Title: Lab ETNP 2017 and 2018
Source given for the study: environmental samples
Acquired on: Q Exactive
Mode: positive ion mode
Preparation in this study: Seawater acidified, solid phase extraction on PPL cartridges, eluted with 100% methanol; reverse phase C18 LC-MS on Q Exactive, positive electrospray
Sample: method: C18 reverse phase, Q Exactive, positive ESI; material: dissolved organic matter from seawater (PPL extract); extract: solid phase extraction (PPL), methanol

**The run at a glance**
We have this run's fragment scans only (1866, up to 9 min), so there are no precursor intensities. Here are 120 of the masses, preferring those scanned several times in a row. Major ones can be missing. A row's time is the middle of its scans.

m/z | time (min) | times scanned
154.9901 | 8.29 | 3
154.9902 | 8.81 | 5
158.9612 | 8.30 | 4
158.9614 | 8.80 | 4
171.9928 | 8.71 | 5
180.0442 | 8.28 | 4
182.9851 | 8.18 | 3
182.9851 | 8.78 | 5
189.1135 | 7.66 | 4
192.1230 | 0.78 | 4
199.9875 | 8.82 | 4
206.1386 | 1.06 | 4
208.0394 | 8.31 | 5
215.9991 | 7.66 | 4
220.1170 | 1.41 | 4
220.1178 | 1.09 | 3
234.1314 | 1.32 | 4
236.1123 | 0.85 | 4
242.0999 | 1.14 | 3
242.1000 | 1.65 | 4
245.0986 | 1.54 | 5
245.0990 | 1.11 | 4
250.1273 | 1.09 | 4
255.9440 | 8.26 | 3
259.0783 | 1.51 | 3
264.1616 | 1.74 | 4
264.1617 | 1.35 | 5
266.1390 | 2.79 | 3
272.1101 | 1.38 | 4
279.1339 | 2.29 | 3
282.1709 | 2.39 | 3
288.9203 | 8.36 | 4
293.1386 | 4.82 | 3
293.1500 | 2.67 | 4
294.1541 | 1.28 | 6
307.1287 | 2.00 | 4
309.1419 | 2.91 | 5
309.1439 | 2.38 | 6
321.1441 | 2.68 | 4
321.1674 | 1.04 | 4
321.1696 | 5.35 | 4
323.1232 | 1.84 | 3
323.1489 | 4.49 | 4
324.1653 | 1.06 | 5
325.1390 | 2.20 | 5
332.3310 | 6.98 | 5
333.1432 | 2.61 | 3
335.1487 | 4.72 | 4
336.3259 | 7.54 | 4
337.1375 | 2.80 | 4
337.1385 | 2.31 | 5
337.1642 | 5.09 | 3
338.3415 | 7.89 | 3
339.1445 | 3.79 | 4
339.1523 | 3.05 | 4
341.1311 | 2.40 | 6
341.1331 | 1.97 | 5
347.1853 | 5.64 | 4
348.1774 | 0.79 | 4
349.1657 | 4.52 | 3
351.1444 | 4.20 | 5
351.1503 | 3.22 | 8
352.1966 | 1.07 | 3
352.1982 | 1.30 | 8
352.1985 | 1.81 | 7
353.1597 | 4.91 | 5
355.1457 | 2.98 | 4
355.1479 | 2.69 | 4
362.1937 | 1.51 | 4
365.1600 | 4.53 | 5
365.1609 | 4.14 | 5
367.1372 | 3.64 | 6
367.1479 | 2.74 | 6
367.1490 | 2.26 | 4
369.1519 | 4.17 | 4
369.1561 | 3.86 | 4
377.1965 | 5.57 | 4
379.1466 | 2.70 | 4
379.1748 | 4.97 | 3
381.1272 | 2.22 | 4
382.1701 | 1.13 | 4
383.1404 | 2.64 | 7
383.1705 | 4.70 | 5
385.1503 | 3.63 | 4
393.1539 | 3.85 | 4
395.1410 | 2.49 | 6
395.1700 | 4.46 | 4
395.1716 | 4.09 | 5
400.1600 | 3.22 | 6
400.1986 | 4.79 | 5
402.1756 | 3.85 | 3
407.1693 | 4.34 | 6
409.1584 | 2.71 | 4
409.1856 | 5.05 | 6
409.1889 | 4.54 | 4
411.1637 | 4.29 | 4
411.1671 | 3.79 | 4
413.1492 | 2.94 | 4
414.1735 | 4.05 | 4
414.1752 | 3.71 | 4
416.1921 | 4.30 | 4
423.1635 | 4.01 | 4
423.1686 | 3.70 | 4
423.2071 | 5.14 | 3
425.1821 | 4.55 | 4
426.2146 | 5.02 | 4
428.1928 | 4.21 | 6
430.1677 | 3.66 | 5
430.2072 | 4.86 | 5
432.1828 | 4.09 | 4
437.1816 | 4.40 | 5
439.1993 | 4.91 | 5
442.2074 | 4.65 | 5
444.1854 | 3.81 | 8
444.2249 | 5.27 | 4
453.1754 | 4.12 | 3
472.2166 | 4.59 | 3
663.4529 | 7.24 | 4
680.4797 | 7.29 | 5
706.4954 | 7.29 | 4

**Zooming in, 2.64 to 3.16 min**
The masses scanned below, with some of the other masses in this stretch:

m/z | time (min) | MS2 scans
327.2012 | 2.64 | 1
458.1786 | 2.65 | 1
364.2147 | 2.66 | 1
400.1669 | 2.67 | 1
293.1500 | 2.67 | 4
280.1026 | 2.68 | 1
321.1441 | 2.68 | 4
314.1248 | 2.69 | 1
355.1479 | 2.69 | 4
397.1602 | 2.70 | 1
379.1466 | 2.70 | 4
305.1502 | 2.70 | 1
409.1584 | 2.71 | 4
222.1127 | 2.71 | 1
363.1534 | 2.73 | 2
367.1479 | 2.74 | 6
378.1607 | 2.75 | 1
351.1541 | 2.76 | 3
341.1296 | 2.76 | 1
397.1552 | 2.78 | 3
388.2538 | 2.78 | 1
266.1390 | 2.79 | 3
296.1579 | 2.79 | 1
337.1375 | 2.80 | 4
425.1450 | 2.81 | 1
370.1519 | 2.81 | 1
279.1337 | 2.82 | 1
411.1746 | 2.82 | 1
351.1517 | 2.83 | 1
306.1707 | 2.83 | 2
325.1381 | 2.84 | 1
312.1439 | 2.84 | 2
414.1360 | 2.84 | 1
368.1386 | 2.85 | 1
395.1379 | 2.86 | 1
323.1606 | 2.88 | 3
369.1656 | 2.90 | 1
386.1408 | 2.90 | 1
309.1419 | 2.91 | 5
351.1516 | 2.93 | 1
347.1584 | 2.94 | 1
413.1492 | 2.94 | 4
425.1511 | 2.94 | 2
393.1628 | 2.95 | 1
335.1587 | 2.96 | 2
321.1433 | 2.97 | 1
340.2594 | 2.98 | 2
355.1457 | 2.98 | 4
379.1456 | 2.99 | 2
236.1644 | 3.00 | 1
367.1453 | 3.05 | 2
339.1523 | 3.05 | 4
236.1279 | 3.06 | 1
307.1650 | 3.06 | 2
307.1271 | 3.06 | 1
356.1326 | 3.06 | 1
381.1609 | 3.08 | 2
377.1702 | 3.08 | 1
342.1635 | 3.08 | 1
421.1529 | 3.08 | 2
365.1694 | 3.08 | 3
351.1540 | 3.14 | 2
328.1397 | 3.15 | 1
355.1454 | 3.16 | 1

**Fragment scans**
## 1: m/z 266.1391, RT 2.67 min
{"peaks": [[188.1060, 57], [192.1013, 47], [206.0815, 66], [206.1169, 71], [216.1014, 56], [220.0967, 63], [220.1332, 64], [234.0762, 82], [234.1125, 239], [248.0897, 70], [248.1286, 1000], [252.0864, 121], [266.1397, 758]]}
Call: Composition C14H20NO4+; not identified further.

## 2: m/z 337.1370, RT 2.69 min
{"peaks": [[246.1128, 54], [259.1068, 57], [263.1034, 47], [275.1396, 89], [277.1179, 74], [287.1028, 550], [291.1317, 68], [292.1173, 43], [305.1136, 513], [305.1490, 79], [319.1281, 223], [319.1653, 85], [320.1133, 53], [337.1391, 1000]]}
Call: Composition C16H21N2O6+; not identified further.

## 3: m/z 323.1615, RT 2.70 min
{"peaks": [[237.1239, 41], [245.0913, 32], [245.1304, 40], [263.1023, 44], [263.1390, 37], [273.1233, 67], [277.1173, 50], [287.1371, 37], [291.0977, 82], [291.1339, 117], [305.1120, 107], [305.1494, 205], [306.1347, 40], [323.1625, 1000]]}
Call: Losses from the precursor: NH3 to 306.1347.

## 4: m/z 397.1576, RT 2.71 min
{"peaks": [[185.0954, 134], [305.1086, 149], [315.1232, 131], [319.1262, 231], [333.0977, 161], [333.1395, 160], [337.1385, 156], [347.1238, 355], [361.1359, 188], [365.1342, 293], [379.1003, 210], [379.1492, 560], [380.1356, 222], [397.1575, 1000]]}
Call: Likely calcium adduct ion: CaC15H33O7S+.

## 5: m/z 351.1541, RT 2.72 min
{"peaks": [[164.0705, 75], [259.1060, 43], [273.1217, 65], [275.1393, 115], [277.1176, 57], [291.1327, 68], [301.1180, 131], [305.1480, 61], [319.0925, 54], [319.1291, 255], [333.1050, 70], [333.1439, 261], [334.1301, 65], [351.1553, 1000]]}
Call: Losses from the precursor: H2O to 333.1439, CH4O to 319.1291, CH2O2 to 305.1480, C2H4O2 to 291.1327. Assigned ions: 333.1439 C17H21N2O5+, 319.1291 C16H19N2O5+, 301.1180 C16H17N2O4+, 291.1327 C15H19N2O4+, 275.1393 C15H19N2O3+, 164.0705 C9H10NO2+. Tentative composition C17H23N2O6+.

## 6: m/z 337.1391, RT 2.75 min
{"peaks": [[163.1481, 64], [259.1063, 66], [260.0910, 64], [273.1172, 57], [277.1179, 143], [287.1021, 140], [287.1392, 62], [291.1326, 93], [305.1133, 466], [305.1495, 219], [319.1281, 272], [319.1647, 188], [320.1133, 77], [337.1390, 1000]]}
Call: Tentative composition C16H21N2O6+.

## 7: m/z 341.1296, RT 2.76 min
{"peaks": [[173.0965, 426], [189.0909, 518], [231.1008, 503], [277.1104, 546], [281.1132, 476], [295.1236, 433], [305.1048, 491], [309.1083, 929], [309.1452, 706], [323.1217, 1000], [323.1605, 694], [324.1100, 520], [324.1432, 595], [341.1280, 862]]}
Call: Reads as metal adduct ion.

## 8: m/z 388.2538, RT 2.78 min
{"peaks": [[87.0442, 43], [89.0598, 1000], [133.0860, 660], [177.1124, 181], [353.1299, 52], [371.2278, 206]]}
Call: Losses from the precursor: NH3 to 371.2278. Assigned ions: 371.2278 C16H35O9+, 177.1124 C8H17O4+, 133.0860 C6H13O3+, 89.0598 C4H9O2+, 87.0442 C4H7O2+. [M+NH4]+ of C16H34O9; best candidate, uncertain: Octaethylene glycol, OCCOCCOCCOCCOCCOCCOCCOCCO. Likely class: Organooxygen compounds.
Structure candidates for C16H34O9 [M+NH4]+, most likely first: Octaethylene glycol, OCCOCCOCCOCCOCCOCCOCCOCCO, p=0.60; something else, p=0.40

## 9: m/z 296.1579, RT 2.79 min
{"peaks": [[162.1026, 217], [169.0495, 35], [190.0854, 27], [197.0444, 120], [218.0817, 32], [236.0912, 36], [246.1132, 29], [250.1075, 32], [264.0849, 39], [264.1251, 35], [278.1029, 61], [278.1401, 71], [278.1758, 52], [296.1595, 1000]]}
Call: No confident match or formula.

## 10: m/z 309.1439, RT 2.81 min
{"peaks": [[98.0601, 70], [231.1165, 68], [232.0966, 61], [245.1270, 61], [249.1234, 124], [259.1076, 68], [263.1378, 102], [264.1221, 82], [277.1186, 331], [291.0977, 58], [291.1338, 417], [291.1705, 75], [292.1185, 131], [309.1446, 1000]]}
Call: Assigned product ions: 292.1185 C15H18NO5+, 291.1338 C15H19N2O4+, 277.1186 C14H17N2O4+, 264.1221 C14H18NO4+, 263.1378 C14H19N2O3+, 249.1234 C13H17N2O3+. Composition C15H21N2O5+; not identified further.

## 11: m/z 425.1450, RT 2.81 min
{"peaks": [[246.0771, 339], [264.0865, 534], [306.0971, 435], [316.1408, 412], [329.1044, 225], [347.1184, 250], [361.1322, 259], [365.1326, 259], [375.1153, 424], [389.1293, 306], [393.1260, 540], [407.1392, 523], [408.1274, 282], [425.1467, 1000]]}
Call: Tentative composition C20H25O10+. This scan alone may not settle the call.

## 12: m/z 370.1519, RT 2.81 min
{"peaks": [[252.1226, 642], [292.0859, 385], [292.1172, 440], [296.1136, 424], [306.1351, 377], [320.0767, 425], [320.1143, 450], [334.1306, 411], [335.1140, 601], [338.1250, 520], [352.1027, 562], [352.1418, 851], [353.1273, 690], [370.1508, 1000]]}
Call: Losses from the precursor: H2O to 352.1418, CH4O to 338.1250, H2O + NH3 to 335.1140, 2 H2O to 334.1306. Assigned ions: 338.1250 C16H20NO7+, 335.1140 C17H19O7+, 252.1226 C13H18NO4+. Tentative composition C17H24NO8+.

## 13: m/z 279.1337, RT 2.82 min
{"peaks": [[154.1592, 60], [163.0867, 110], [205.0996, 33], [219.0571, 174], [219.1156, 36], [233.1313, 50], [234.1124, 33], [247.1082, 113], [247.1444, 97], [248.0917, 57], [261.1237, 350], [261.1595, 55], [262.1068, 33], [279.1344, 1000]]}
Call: Losses from the precursor: H2O to 261.1237, CH5N to 248.0917, CH4O to 247.1082. Tentative composition C14H19N2O4+. This ion alone may not settle the call.

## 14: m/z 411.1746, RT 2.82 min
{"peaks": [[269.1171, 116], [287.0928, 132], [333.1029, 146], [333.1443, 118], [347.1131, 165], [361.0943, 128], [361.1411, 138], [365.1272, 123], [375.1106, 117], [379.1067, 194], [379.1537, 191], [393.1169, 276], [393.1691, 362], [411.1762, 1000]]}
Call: Unassigned.

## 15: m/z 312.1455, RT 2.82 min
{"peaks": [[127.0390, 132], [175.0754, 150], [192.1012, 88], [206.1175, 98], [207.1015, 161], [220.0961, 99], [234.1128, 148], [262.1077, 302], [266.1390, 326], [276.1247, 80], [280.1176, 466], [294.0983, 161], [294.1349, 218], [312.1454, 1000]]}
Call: Losses from the precursor: H2O to 294.1349, 2 H2O to 276.1247, CH2O2 to 266.1390. Likely formula C15H21NO6 ([M+H]+, ion C15H22NO6+).

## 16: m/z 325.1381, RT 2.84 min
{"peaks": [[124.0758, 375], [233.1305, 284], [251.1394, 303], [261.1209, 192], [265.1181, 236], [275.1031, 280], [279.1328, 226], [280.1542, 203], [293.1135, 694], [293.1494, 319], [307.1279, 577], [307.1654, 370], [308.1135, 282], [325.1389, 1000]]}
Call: Losses from the precursor: H2O to 307.1279, CH2O2 to 279.1328, C2H4O2 to 265.1181. Tentative composition C15H21N2O6+. This scan alone may not settle the call.

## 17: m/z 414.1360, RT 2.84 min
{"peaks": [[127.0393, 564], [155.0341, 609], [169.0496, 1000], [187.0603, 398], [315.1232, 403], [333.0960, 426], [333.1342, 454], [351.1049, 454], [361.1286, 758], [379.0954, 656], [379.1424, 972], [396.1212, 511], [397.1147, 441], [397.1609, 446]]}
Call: By mass alone: 155.0341 C7H7O4+, 127.0393 C6H7O3+.

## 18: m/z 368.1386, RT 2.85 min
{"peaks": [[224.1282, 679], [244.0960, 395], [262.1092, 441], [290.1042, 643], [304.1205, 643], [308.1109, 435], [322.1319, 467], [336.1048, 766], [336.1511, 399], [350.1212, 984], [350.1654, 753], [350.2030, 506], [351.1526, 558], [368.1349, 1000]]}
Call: Losses from the precursor: CH2O2 to 322.1319.

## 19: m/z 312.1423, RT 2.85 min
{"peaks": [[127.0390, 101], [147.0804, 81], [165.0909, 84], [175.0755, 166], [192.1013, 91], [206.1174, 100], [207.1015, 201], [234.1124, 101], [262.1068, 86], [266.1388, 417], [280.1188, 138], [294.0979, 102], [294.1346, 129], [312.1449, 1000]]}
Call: Peaks explained: 294.1346 C15H20NO5+, 280.1188 C14H18NO5+, 266.1388 C14H20NO4+, 207.1015 C12H15O3+, 175.0755 C11H11O2+, 127.0390 C6H7O3+. Likely formula C15H21NO6 ([M+H]+, ion C15H22NO6+).
Structure candidates for C15H21NO6 [M+H]+, most likely first: Domoic acid, CC(=CC=CC(C)C(=O)O)C1CNC(C(=O)O)C1CC(=O)O, p=0.16; something else, p=0.84

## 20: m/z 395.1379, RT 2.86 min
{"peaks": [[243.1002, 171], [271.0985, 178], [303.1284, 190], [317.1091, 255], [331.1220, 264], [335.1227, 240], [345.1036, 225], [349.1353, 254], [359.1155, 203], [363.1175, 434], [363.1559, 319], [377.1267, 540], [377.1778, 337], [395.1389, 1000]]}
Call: Likely calcium adduct ion: CaC13H29N3O6S+.

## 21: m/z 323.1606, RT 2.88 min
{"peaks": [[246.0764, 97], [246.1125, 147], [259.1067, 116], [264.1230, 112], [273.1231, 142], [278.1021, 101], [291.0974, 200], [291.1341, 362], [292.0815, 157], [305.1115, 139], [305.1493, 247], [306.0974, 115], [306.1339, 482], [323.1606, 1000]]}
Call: Assigned product ions: 306.1339 C16H20NO5+, 305.1493 C16H21N2O4+, 291.1341 C15H19N2O4+, 246.1125 C14H16NO3+. Tentative composition C16H23N2O5+.

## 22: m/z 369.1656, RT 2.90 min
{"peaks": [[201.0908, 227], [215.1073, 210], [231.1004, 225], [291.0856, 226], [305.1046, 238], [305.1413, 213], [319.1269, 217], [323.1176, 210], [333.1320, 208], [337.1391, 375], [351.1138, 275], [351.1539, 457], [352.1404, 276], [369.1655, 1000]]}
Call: Losses from the precursor: NH3 to 352.1404, H2O to 351.1539, CH4O to 337.1391. Assigned product ions: 352.1404 C17H22NO7+, 351.1539 C17H23N2O6+, 337.1391 C16H21N2O6+, 201.0908 C13H13O2+. Tentative composition C17H25N2O7+.

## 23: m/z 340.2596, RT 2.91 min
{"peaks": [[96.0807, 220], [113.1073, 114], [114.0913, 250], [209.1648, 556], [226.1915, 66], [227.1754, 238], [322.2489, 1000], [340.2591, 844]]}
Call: Fragment formulas: 322.2489 C18H32N3O2+, 227.1754 C12H23N2O2+, 209.1648 C12H21N2O+, 114.0913 C6H12NO+, 113.1073 C6H13N2+, 96.0807 C6H10N+. Composition C18H34N3O3+; not identified further.

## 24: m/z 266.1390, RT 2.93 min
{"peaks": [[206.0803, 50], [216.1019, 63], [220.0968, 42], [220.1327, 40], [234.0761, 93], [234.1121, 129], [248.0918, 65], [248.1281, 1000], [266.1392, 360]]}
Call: Fragments: 248.1281 C14H18NO3+, 234.1121 C13H16NO3+, 220.1327 C13H18NO2+, 220.0968 C12H14NO3+, 216.1019 C13H14NO2+, 206.0803 C11H12NO3+. Composition C14H20NO4+; not identified further.

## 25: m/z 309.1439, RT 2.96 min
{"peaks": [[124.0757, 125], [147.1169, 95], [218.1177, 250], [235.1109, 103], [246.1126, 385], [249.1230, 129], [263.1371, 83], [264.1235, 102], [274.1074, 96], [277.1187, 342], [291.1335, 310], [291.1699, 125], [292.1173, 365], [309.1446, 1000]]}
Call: Composition C15H21N2O5+; not identified further.

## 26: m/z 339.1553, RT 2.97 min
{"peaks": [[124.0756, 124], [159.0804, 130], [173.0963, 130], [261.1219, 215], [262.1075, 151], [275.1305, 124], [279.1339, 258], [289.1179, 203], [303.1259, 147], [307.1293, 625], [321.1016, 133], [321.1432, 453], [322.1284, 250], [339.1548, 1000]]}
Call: Peaks explained: 322.1284 C16H20NO6+, 321.1432 C16H21N2O5+, 307.1293 C15H19N2O5+, 279.1339 C14H19N2O4+. Composition C16H23N2O6+; not identified further.

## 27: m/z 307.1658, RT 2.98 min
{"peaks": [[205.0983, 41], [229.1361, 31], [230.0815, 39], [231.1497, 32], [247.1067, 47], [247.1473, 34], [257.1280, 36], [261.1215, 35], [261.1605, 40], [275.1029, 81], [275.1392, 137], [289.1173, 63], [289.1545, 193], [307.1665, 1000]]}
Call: Assigned ions: 289.1545 C16H21N2O3+, 275.1392 C15H19N2O3+, 247.1067 C13H15N2O3+. Composition C16H23N2O4+; not identified further.

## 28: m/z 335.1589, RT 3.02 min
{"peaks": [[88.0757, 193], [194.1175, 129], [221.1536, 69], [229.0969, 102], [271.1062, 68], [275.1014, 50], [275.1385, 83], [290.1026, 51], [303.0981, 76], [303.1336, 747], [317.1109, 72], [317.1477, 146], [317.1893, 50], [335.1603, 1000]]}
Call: Fragments: 303.1336 C16H19N2O4+, 275.1385 C15H19N2O3+, 229.0969 C13H13N2O2+, 221.1536 C14H21O2+, 194.1175 C11H16NO2+, 88.0757 C4H10NO+. Composition C17H23N2O5+; not identified further.

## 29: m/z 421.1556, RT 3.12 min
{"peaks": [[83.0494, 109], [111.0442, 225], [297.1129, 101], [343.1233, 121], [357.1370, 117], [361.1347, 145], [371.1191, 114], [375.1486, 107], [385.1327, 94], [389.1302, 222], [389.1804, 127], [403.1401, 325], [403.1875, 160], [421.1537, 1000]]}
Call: Losses from the precursor: CH4O to 389.1302, C2H4O2 to 361.1347. By mass alone: 111.0442 C6H7O2+, 83.0494 C5H7O+.

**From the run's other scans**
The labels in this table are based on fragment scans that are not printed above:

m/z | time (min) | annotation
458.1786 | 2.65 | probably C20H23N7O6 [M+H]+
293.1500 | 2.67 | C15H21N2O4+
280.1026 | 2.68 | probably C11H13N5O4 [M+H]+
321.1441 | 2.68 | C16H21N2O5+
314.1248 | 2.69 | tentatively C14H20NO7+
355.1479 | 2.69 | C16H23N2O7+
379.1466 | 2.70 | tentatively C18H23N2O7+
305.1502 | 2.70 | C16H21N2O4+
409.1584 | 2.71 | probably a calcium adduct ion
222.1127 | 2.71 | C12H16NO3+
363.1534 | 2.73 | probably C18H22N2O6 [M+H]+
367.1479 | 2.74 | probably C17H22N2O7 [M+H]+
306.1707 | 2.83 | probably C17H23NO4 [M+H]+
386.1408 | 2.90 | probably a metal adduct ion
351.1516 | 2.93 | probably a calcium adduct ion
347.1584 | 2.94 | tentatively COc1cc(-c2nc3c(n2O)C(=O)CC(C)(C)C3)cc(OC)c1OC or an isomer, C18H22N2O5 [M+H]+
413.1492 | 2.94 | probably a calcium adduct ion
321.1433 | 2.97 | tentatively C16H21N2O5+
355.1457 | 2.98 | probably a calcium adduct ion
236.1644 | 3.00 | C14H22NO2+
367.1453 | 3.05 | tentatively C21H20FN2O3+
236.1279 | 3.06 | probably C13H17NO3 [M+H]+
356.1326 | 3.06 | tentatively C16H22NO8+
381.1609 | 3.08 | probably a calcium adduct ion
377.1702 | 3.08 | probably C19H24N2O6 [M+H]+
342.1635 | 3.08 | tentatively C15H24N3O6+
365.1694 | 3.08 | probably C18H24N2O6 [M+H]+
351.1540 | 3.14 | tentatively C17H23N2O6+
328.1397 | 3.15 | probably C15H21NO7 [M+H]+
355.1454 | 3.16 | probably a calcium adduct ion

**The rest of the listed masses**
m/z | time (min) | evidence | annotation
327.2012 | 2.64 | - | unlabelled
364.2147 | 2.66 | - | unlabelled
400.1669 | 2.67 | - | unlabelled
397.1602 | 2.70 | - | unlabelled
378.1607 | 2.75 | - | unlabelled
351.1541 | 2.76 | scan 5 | tentatively C17H23N2O6+
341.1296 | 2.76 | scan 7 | probably a metal adduct ion
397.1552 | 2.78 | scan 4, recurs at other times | probably a calcium adduct ion (perhaps background, or a peak's tail)
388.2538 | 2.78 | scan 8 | tentatively Octaethylene glycol, C16H34O9 [M+NH4]+, usually a lab contaminant
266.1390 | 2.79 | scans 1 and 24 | C14H20NO4+
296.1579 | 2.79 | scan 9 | unlabelled
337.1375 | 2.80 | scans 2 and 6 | C16H21N2O6+
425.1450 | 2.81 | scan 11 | tentatively C20H25O10+
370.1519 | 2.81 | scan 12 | tentatively C17H24NO8+
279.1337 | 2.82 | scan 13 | tentatively C14H19N2O4+
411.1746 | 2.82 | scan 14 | unlabelled
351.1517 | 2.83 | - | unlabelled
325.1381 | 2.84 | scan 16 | tentatively C15H21N2O6+
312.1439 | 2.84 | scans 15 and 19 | probably C15H21NO6 [M+H]+
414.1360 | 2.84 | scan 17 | unlabelled
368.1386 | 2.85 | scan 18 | unlabelled
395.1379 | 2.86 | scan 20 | probably a calcium adduct ion
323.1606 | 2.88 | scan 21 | tentatively C16H23N2O5+
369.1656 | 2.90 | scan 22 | tentatively C17H25N2O7+
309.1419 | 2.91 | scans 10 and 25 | C15H21N2O5+
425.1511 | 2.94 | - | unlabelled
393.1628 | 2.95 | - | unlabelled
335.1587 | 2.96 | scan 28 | C17H23N2O5+
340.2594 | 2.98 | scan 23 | C18H34N3O3+
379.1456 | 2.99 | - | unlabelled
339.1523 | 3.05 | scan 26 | C16H23N2O6+
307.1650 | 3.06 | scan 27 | C16H23N2O4+
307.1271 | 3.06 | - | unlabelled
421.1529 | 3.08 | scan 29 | unlabelled